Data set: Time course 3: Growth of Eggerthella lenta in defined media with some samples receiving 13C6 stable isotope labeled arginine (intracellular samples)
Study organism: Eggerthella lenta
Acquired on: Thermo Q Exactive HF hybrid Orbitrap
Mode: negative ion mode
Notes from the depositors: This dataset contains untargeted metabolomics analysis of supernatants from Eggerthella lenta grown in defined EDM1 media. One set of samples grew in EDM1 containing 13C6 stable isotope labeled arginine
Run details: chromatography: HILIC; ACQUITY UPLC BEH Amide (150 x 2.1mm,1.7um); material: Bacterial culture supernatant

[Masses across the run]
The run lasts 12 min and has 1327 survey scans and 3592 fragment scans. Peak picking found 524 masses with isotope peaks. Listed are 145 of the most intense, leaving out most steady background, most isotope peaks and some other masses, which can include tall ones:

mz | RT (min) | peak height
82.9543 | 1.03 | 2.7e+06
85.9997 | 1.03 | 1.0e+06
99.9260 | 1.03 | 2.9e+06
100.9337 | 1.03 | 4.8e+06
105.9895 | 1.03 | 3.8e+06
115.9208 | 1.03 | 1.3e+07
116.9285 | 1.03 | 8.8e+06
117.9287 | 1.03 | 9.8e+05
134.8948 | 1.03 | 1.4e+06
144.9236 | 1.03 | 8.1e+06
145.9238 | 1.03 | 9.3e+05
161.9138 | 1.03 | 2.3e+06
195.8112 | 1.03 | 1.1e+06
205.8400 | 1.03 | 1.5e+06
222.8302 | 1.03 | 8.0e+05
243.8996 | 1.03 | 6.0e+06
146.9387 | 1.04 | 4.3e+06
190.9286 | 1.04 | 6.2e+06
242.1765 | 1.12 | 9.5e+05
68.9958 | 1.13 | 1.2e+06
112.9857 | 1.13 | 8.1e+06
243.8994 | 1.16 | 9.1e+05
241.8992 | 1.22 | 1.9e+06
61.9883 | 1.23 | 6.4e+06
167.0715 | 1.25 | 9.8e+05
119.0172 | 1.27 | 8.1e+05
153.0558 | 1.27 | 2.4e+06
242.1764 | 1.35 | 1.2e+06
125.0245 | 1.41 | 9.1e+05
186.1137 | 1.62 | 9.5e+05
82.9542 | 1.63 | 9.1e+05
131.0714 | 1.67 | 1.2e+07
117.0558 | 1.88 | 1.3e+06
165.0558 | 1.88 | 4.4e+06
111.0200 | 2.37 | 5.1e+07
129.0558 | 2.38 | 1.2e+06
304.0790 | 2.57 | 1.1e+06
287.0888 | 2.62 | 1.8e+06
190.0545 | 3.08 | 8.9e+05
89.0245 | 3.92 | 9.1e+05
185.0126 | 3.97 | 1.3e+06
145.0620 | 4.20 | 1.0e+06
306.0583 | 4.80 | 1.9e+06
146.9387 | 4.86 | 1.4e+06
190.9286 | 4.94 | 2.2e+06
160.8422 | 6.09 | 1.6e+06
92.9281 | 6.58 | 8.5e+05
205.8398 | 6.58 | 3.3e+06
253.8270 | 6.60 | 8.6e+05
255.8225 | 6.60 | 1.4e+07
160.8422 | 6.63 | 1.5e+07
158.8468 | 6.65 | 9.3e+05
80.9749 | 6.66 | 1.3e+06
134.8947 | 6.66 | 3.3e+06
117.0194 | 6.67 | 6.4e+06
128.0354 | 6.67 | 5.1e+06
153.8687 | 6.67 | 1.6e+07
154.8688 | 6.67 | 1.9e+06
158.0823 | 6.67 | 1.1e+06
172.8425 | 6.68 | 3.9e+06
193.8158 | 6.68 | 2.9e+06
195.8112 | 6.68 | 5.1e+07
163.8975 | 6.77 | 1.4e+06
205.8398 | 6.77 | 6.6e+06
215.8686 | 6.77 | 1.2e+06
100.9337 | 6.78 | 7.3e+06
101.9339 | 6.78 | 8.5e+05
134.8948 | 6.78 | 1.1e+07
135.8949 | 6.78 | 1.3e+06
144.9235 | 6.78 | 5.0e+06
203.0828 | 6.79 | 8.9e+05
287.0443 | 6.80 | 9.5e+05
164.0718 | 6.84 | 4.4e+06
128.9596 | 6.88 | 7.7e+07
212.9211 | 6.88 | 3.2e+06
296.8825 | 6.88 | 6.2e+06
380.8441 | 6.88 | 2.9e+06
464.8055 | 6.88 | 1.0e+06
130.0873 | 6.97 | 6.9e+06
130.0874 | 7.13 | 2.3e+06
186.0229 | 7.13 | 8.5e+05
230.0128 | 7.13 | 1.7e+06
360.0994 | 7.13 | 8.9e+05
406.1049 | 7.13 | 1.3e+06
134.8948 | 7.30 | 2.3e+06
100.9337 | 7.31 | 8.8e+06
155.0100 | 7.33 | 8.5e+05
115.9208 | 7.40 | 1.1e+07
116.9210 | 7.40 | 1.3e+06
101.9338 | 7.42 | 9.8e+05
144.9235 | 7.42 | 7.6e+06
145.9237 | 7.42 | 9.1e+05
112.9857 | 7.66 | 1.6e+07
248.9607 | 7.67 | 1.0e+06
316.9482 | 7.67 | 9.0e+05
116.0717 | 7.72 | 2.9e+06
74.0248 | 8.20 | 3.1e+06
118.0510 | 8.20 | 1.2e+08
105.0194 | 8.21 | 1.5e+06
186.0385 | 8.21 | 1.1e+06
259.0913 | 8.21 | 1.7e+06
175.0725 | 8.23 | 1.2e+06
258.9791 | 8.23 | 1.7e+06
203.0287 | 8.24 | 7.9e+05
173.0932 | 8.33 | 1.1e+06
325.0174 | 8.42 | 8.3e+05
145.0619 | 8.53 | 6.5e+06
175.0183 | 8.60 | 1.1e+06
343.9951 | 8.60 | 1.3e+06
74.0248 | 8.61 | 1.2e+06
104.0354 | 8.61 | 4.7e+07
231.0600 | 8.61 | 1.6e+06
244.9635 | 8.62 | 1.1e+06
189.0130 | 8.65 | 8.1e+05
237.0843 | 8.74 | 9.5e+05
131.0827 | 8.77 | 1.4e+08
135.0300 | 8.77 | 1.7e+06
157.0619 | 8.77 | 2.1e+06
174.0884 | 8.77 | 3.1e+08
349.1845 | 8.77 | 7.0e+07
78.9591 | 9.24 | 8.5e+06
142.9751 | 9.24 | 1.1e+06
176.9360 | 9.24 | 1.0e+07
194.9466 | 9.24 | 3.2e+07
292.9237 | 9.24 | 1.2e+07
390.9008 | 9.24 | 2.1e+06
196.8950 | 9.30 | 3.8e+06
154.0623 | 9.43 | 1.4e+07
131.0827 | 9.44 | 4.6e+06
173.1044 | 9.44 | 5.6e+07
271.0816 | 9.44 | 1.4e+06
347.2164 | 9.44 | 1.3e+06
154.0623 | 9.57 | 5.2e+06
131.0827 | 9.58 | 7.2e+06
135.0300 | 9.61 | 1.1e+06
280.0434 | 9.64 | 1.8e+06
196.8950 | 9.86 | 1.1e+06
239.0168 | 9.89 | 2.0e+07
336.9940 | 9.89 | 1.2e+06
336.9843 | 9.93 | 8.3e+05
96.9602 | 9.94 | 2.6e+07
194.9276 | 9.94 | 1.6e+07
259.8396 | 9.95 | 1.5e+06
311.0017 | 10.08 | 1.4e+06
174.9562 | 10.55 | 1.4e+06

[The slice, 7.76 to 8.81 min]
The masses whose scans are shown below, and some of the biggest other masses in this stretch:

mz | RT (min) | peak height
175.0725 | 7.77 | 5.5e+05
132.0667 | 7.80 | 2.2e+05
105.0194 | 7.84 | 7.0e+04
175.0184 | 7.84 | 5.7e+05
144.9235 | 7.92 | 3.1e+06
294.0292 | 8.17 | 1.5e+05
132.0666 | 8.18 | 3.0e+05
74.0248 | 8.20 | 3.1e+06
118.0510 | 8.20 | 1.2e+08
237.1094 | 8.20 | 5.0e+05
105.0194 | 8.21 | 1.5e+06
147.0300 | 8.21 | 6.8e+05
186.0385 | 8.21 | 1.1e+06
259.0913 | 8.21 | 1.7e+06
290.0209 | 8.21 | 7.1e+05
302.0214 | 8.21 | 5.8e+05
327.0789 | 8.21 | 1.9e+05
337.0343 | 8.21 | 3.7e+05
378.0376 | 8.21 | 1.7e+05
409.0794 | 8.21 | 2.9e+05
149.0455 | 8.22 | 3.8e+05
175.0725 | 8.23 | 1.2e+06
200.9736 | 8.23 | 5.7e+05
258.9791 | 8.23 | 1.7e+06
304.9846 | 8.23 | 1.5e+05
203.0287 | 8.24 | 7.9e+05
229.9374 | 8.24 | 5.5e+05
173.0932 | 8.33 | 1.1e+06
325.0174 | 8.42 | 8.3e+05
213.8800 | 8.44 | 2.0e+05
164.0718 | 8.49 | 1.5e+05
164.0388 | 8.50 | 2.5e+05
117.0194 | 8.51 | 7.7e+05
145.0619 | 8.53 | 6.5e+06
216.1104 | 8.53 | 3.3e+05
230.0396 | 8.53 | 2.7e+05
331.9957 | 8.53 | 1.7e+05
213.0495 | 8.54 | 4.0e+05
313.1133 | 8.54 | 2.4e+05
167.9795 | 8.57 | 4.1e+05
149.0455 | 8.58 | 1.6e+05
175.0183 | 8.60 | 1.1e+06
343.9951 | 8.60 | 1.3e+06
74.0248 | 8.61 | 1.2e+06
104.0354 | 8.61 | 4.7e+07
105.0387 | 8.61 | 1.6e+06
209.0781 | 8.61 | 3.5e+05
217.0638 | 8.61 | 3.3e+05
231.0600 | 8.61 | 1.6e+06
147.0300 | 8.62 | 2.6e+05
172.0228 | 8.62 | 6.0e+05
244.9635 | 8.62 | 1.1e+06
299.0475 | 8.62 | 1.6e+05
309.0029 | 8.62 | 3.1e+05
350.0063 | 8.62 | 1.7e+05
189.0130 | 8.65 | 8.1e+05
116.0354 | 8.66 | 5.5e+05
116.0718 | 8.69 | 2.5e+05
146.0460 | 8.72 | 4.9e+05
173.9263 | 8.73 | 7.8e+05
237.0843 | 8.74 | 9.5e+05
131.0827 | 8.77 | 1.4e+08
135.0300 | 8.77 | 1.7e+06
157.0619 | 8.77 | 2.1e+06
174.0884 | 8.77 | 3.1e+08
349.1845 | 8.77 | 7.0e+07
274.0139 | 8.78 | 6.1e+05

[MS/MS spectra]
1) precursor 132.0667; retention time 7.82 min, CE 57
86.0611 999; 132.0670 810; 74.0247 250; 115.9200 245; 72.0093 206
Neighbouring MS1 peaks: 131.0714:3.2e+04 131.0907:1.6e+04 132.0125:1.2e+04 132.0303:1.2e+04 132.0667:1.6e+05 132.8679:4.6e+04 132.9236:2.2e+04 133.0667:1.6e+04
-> Composition C5H10NO3-; not identified further. (p = 1.00). Class: Carboxylic acids and derivatives.
Assigned peaks: 72.0093 C2H2NO2- loss of C3H8O | 74.0247 C2H4NO2- loss of C3H6O | 86.0611 C4H8NO- loss of CH2O2 | 132.0670 precursor

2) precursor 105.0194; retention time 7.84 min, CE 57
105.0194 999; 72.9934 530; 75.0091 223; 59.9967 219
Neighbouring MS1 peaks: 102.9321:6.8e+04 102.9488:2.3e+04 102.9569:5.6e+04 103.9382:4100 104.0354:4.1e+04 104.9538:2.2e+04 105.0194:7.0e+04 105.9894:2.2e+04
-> Composition C3H5O4-; not identified further. (p = 1.00).
Assigned peaks: 72.9934 C2HO3- loss of CH4O | 75.0091 C2H3O3- loss of CH2O | 105.0194 precursor

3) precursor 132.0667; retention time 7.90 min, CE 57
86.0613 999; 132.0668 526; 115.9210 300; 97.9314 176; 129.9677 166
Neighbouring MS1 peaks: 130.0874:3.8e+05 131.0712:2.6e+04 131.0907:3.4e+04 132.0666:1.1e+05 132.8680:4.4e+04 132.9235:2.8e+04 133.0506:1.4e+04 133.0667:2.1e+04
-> Composition C5H10NO3-; not identified further. (p = 1.00).
Assigned peaks: 86.0613 C4H8NO- loss of CH2O2 | 132.0668 precursor

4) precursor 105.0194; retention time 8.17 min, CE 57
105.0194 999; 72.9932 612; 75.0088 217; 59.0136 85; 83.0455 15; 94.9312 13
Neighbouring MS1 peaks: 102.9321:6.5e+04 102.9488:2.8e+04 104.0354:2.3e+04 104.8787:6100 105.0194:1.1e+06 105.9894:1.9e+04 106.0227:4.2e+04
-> Composition C3H5O4-; not identified further. (p = 1.00).
Assigned peaks: 59.0136 C2H3O2- loss of CH2O2 | 72.9932 C2HO3- loss of CH4O | 75.0088 C2H3O3- loss of CH2O | 105.0194 precursor

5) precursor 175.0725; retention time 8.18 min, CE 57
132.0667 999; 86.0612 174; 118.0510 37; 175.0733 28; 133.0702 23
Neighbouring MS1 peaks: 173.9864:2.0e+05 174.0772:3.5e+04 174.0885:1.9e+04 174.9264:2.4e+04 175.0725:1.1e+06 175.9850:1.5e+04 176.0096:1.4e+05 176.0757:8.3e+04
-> Ion C6H11N2O4-, likely [M-H]- of C6H12N2O4; structure open. (p = 0.98).
Assigned peaks: 86.0612 C4H8NO- loss of C2H3NO3 | 132.0667 C5H10NO3- loss of HNCO | 175.0733 precursor
Candidates for C6H12N2O4 [M-H]-, with the chance of each: NC(=O)OCCCC(N)C(=O)O (in silico), p=0.09 | 5-(carbamoylamino)-2-hydroxypentanoic acid, NC(=O)NCCCC(O)C(=O)O (in silico), p=0.05 | none of these, p=0.86

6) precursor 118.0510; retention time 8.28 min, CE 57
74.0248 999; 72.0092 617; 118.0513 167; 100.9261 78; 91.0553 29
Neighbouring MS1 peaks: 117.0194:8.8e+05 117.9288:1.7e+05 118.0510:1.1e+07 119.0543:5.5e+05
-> threonine, CC(O)C(N)C(=O)O; C4H9NO3, [M-H]-. No standard was run. (p = 0.93). Class: Carboxylic acids and derivatives.
Assigned peaks: 72.0092 C2H2NO2- loss of C2H6O | 74.0248 C2H4NO2- glycinate | 118.0513 precursor
Candidates for C4H9NO3 [M-H]-, with the chance of each: threonine, CC(O)C(N)C(=O)O, p=0.93 | none of these, p=0.07

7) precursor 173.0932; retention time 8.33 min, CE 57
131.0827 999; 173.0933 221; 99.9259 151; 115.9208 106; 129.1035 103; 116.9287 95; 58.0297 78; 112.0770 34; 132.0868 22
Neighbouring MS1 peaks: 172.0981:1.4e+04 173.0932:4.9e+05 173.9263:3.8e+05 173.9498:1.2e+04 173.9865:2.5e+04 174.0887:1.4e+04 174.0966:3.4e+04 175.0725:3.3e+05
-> N-Alpha-Acetyl-Ornithine, C7H14N2O3, [M-H]-, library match (level 2). SMILES CC(=O)NC(CCCN)C(=O)O. Belongs to Carboxylic acids and derivatives.
Assigned peaks: 58.0297 C2H4NO- loss of C5H9NO2 | 112.0770 C6H10NO- loss of CH3NO2 | 129.1035 C6H13N2O- loss of CO2 | 131.0827 C5H11N2O2- loss of C2H2O | 173.0933 precursor

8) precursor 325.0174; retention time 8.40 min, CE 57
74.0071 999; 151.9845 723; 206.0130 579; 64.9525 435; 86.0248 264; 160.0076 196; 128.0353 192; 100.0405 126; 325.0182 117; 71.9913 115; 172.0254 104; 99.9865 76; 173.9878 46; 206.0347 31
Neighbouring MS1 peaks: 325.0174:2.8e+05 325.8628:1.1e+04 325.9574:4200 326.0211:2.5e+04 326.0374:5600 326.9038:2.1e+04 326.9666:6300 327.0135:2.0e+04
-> Ion C9H13N2O7S2-, likely [M-H]- of C9H14N2O7S2; structure open. (p = 0.99). Class: Carboxylic acids and derivatives.
Assigned peaks: 64.9525 HS2- | 71.9913 C2H2NS- | 74.0071 C2H4NS- | 86.0248 C3H4NO2- | 99.9865 C3H2NOS- | 100.0405 C4H6NO2- | 128.0353 C5H6NO3- loss of C4H7NO4S2 | 160.0076 C5H6NO3S- loss of C4H7NO4S | 173.9878 C5H4NO4S- loss of C4H9NO3S | 206.0130 C6H8NO5S- loss of C3H5NO2S | 325.0182 precursor
Candidates for C9H14N2O7S2 [M-H]-, with the chance of each: COC(=O)C(=O)NC(CSSCC(N)C(=O)O)C(=O)O (in silico), p=0.13 | COC(=O)C(CSSCC(N)C(=O)O)NC(=O)C(=O)O (in silico), p=0.03 | none of these, p=0.84

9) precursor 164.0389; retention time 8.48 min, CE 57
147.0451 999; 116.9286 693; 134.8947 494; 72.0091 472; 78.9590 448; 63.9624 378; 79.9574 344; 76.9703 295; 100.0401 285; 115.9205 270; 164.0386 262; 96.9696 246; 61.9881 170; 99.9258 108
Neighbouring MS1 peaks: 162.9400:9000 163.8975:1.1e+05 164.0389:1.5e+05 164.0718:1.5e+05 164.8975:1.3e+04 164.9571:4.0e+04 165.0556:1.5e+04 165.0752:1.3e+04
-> Composition C5H10NO3S-; not identified further. Some main peaks are unassigned, so the spectrum may be mixed. The spectrum may be mixed.

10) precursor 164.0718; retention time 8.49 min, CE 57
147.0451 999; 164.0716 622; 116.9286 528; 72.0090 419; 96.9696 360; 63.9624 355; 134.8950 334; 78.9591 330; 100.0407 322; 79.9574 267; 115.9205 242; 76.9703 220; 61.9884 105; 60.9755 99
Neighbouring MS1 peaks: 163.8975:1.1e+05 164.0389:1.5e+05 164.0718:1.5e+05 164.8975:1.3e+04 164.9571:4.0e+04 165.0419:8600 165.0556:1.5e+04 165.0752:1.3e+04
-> Best ion formula, uncertain: C9H10NO2-. This spectrum alone may not be enough to confirm it. Some main peaks are unassigned, so the spectrum may be mixed. The spectrum may be mixed.

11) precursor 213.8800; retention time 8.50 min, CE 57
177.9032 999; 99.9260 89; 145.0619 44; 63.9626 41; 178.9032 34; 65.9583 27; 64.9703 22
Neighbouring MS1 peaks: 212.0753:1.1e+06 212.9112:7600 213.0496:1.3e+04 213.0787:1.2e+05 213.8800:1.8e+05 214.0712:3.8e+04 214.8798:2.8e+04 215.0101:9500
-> Likely inorganic or metal-containing ion. (p = 0.80)

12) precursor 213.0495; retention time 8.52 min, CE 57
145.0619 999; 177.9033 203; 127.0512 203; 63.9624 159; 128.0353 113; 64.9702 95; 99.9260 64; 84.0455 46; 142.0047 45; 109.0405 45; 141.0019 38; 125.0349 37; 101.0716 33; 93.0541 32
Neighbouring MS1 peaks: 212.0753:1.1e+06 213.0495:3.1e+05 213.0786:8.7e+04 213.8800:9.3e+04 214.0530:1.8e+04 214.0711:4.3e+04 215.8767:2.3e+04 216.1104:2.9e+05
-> [M-H+HCOONa]- of C5H10N2O3, probably Glutamine, NC(=O)CCC(N)C(=O)O. (p = 0.81). Class: Carboxylic acids and derivatives. This ion alone may not settle the call.
Assigned peaks: 84.0455 C4H6NO- loss of C2H4NNaO4 | 109.0405 C5H5N2O- | 127.0512 C5H7N2O2- loss of CH3NaO3 | 128.0353 C5H6NO3- loss of CH4NNaO2 | 145.0619 C5H9N2O3- loss of CHNaO2

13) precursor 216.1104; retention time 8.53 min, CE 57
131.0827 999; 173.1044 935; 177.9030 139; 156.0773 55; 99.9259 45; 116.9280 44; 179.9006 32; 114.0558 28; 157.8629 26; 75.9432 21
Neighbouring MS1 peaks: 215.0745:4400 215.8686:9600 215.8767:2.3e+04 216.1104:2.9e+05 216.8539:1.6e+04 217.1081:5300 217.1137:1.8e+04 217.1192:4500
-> Ion C7H14N5O3-, likely [M-H]- of C7H15N5O3; structure open. (p = 0.99). Class: Carboxylic acids and derivatives.
Assigned peaks: 131.0827 C5H11N2O2- loss of C2H3N3O | 156.0773 C6H10N3O2- loss of CH4N2O | 173.1044 C6H13N4O2- loss of HNCO

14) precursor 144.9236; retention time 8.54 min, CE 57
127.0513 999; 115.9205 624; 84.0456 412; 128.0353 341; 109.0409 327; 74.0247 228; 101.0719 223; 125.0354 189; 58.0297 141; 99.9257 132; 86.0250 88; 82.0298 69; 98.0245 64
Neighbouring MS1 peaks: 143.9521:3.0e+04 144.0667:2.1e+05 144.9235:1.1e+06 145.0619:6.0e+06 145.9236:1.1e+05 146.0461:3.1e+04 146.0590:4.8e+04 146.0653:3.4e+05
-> Likely metal adduct ion. A better scan would help confirm this. (p = 0.74) The spectrum may be mixed.

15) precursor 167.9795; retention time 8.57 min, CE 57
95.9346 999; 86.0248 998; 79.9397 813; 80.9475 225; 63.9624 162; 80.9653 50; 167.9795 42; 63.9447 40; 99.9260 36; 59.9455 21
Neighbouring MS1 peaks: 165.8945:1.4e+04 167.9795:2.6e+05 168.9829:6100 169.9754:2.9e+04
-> Best ion formula, uncertain: C3H6NO3S2-. (p = 0.78). Class: Carboxylic acids and derivatives.
Assigned peaks: 80.9475 HOS2- loss of C3H5NO2 | 80.9653 HO3S- loss of C3H5NS | 86.0248 C3H4NO2- loss of H2OS2 | 167.9795 precursor

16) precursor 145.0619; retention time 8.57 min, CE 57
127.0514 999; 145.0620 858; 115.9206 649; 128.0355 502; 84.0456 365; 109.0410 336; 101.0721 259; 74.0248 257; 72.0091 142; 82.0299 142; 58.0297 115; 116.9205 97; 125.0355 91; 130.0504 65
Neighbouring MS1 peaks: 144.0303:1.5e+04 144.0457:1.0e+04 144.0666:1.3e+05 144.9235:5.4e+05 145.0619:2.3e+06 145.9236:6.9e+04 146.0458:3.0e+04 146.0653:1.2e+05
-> Elutes with scan 12, and together they fit one molecule, C5H10N2O3, as [M-H+HCOONa]- there and [M-H]- here. [M-H]- of C5H10N2O3, probably Glutamine, NC(=O)CCC(N)C(=O)O. (p = 0.78). Class: Carboxylic acids and derivatives.
Assigned peaks: 58.0297 C2H4NO- loss of C3H5NO2 | 72.0091 C2H2NO2- loss of C3H7NO | 74.0248 C2H4NO2- glycinate | 82.0299 C4H4NO- loss of CH5NO2 | 84.0456 C4H6NO- loss of CH3NO2 | 101.0721 C4H9N2O- loss of CO2 | 109.0410 C5H5N2O- loss of 2 H2O | 127.0514 C5H7N2O2- loss of H2O | 128.0355 C5H6NO3- loss of NH3 | 145.0620 precursor
Candidates for C5H10N2O3 [M-H]-, with the chance of each: Glutamine, NC(=O)CCC(N)C(=O)O, p=0.78 | 4,4-diamino-5-oxopentanoic acid, NC(N)(C=O)CCC(=O)O, p=0.04 | 2,4-diamino-5-oxopentanoic acid, NC(C=O)CC(N)C(=O)O, p=0.04 | none of these, p=0.14

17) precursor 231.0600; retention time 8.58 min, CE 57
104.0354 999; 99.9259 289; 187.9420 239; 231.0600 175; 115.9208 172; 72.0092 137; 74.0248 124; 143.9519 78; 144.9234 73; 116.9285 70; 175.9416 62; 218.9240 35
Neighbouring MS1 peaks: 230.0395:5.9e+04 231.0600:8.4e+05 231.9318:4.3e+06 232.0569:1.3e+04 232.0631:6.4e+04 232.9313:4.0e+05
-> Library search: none. Formula: undetermined.

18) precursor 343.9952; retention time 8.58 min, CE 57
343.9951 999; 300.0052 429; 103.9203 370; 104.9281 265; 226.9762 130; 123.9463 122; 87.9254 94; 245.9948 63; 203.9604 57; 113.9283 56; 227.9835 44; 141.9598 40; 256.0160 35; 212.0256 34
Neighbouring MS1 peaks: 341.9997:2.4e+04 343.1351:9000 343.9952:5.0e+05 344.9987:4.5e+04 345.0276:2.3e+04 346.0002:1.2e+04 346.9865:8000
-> Likely inorganic or metal-containing ion. (p = 0.80)

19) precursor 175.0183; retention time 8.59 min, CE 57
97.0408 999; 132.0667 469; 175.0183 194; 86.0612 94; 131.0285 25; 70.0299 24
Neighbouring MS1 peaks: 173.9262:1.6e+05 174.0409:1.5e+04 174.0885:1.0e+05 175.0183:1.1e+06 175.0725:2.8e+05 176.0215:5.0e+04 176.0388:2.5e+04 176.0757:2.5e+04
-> Ion C5H7N2O3S-, likely [M-H]- of C5H8N2O3S; structure open. (p = 0.88). Class: Carboxylic acids and derivatives.
Assigned peaks: 97.0408 C4H5N2O- loss of CH2O2S | 175.0183 precursor
Candidates for C5H8N2O3S [M-H]-, with the chance of each: N=CC(=O)NC(CS)C(=O)O (in silico), p=0.17 | none of these, p=0.83

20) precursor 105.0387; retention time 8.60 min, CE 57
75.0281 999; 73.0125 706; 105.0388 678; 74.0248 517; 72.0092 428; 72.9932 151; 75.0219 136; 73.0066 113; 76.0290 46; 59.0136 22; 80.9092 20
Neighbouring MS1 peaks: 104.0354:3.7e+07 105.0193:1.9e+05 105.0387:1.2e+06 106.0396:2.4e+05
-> Composition C3H6NO3-; not identified further. The selected precursor is its M+1 isotope peak.

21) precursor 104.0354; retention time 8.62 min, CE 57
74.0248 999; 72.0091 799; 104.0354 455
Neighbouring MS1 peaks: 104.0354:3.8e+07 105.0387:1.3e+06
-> Ion C3H6NO3-, likely [M-H]- of C3H7NO3; structure open. (p = 0.96).
Assigned peaks: 72.0091 C2H2NO2- loss of CH4O | 74.0248 C2H4NO2- loss of CH2O | 104.0354 precursor
Candidates for C3H7NO3 [M-H]-, with the chance of each: SERINE, NC(CO)C(=O)O, p=0.22 | 2,3-dihydroxypropanamide, NC(=O)C(O)CO, p=0.05 | none of these, p=0.73

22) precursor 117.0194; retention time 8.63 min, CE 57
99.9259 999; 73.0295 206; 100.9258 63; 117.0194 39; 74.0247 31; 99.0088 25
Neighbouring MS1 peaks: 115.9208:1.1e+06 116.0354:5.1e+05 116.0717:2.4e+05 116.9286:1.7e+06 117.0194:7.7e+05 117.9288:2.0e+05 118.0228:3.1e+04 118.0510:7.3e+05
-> Best ion formula, uncertain: C4H5O4-. A better scan would help confirm this. The spectrum may be mixed.

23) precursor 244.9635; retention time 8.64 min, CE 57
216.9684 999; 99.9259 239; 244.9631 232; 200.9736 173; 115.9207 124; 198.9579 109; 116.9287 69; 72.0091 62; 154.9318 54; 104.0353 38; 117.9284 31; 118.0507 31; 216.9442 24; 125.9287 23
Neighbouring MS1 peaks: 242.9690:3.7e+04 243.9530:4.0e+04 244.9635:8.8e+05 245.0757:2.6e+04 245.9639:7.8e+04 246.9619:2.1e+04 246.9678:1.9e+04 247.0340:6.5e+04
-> Likely inorganic or metal-containing ion. (p = 0.80)

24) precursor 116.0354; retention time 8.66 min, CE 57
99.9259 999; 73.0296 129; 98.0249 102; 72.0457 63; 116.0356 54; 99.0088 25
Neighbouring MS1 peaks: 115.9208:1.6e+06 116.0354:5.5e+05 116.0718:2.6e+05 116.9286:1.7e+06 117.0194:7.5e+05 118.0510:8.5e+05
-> Composition C4H6NO3-; not identified further. Some main peaks are unassigned, so the spectrum may be mixed. The spectrum may be mixed.

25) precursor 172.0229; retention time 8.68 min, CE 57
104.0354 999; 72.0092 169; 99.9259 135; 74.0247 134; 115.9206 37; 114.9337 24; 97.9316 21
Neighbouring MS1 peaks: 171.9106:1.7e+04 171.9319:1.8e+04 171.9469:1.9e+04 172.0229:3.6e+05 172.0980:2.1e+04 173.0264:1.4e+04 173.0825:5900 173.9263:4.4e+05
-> Appears at about the same time as scan 21, and together they fit one molecule, C3H7NO3, as [M-H]- there and [M-H+HCOONa]- here. [M-H+HCOONa]- of C3H7NO3, probably SERINE, NC(CO)C(=O)O. (p = 0.86). Class: Carboxylic acids and derivatives. This ion alone may not settle the call.
Assigned peaks: 72.0092 C2H2NO2- loss of C2H5NaO3 | 74.0247 C2H4NO2- glycinate | 104.0354 C3H6NO3- loss of CHNaO2

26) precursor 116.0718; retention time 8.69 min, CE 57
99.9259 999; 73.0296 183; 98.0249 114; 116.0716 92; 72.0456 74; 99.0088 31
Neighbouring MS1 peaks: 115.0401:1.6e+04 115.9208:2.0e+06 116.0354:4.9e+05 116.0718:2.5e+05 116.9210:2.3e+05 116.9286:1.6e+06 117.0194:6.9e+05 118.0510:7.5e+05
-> Ion C5H10NO2-, likely [M-H]- of C5H11NO2; structure open. Some main peaks are unassigned, so the spectrum may be mixed. The spectrum may be mixed.

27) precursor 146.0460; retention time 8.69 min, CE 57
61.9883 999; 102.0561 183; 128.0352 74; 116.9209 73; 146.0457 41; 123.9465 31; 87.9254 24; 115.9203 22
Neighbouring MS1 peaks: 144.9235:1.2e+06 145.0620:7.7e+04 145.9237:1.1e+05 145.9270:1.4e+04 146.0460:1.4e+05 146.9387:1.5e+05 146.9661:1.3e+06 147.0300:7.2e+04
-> Composition C5H8NO4-; not identified further. (p = 1.00). Class: Carboxylic acids and derivatives.
Assigned peaks: 102.0561 C4H8NO2- loss of CO2 | 128.0352 C5H6NO3- loss of H2O | 146.0457 precursor

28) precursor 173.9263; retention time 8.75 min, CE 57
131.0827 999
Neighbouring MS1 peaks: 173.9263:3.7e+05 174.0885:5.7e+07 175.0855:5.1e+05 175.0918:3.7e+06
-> Likely metal adduct ion. A better scan would help confirm this. (p = 0.84) The spectrum may be mixed.

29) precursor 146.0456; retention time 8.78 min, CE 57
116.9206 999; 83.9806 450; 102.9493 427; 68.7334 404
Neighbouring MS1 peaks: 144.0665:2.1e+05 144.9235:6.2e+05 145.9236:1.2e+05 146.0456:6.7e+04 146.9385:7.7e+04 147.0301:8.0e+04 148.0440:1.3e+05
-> Composition C5H8NO4-; not identified further. A better scan would help confirm this. Some main peaks are unassigned, so the spectrum may be mixed. The spectrum may be mixed.

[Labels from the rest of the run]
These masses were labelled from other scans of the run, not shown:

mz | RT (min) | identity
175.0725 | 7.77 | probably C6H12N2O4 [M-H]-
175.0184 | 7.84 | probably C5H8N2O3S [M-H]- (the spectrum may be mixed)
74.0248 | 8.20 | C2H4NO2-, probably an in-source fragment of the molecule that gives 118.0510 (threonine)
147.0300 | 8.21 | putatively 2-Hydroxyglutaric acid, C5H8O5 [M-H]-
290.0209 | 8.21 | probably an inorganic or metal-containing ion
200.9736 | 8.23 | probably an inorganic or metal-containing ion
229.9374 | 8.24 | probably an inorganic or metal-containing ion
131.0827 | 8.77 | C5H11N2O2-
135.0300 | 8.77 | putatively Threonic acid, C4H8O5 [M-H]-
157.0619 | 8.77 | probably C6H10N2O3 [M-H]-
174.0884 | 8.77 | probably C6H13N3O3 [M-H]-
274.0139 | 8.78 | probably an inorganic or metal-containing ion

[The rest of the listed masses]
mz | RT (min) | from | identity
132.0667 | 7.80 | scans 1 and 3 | C5H10NO3-
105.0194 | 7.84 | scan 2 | C3H5O4-
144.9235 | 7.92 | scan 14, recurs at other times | probably a metal adduct ion (perhaps background, or a peak's tail)
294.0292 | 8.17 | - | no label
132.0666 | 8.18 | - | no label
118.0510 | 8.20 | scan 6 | threonine, C4H9NO3 [M-H]-
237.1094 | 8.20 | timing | probably [2M-H]- of the molecule that gives 118.0510 (threonine)
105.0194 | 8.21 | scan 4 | C3H5O4-
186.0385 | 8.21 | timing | probably [M-H+HCOONa]- of the molecule that gives 118.0510 (threonine)
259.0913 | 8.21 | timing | probably [2M+Na-2H]- of the molecule that gives 118.0510 (threonine)
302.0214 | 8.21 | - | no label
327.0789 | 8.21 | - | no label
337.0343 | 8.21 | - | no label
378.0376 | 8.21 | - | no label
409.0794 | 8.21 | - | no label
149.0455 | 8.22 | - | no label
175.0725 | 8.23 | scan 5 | probably C6H12N2O4 [M-H]-
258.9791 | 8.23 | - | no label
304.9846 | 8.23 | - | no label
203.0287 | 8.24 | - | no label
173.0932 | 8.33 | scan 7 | putatively N-Alpha-Acetyl-Ornithine, C7H14N2O3 [M-H]-
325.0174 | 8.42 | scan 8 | probably C9H14N2O7S2 [M-H]-
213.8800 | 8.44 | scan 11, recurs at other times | probably an inorganic or metal-containing ion (perhaps background, or a peak's tail)
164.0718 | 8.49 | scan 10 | tentatively C9H10NO2- (the spectrum may be mixed)
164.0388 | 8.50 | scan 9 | probably C5H10NO3S- (the spectrum may be mixed)
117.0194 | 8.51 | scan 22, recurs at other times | tentatively C4H5O4- (the spectrum may be mixed) (perhaps background, or a peak's tail)
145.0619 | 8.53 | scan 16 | likely Glutamine, C5H10N2O3 [M-H]-
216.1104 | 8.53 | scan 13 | probably C7H15N5O3 [M-H]-
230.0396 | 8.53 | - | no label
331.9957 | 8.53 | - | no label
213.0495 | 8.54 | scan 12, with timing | probably [M-H+HCOONa]- of the molecule that gives 145.0619 (likely Glutamine)
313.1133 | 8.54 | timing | probably [2M+Na-2H]- of the molecule that gives 145.0619 (likely Glutamine)
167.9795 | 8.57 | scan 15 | tentatively C3H6NO3S2-
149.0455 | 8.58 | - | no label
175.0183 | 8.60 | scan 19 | probably C5H8N2O3S [M-H]-
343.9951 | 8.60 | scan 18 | probably an inorganic or metal-containing ion
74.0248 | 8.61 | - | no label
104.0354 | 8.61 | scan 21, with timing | probably [M-H]- of the molecule that gives 172.0228 (likely SERINE)
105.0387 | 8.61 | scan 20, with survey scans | probably an isotope peak of 104.0354
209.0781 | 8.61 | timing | probably [2M-H]- of the molecule that gives 172.0228 (likely SERINE)
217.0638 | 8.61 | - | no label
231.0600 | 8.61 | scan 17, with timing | probably [2M+Na-2H]- of the molecule that gives 172.0228 (likely SERINE)
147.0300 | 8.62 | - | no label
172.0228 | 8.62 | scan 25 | likely SERINE, C3H7NO3 [M-H+HCOONa]-
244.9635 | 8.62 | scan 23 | probably an inorganic or metal-containing ion
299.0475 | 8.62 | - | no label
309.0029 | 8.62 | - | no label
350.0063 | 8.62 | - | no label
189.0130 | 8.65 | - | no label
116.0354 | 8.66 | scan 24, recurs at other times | probably C4H6NO3- (the spectrum may be mixed) (perhaps background, or a peak's tail)
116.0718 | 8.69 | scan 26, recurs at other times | probably C5H11NO2 [M-H]- (the spectrum may be mixed) (perhaps background, or a peak's tail)
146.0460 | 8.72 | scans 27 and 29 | C5H8NO4-
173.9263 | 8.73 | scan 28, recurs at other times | probably a metal adduct ion (perhaps background, or a peak's tail)
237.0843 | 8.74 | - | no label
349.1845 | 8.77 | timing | probably [2M-H]- of the molecule that gives 174.0884 (C6H13N3O3)

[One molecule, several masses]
- At 8.20 min, 5 masses probably come from one molecule, threonine (C4H9NO3): 118.0510 [M-H]-, 186.0385 [M-H+HCOONa]-, 237.1094 [2M-H]-, 259.0913 [2M+Na-2H]- and 74.0248 fragment.
- At 8.53 min, 3 masses probably come from one molecule, likely Glutamine (C5H10N2O3): 145.0619 [M-H]-, 213.0495 [M-H+HCOONa]- and 313.1133 [2M+Na-2H]-.
- At 8.62 min, 4 masses probably come from one molecule, likely SERINE (C3H7NO3): 172.0228 [M-H+HCOONa]-, 104.0354 [M-H]-, 209.0781 [2M-H]- and 231.0600 [2M+Na-2H]-.
- At 8.77 min, 2 masses probably come from one molecule, C6H13N3O3: 174.0884 [M-H]- and 349.1845 [2M-H]-.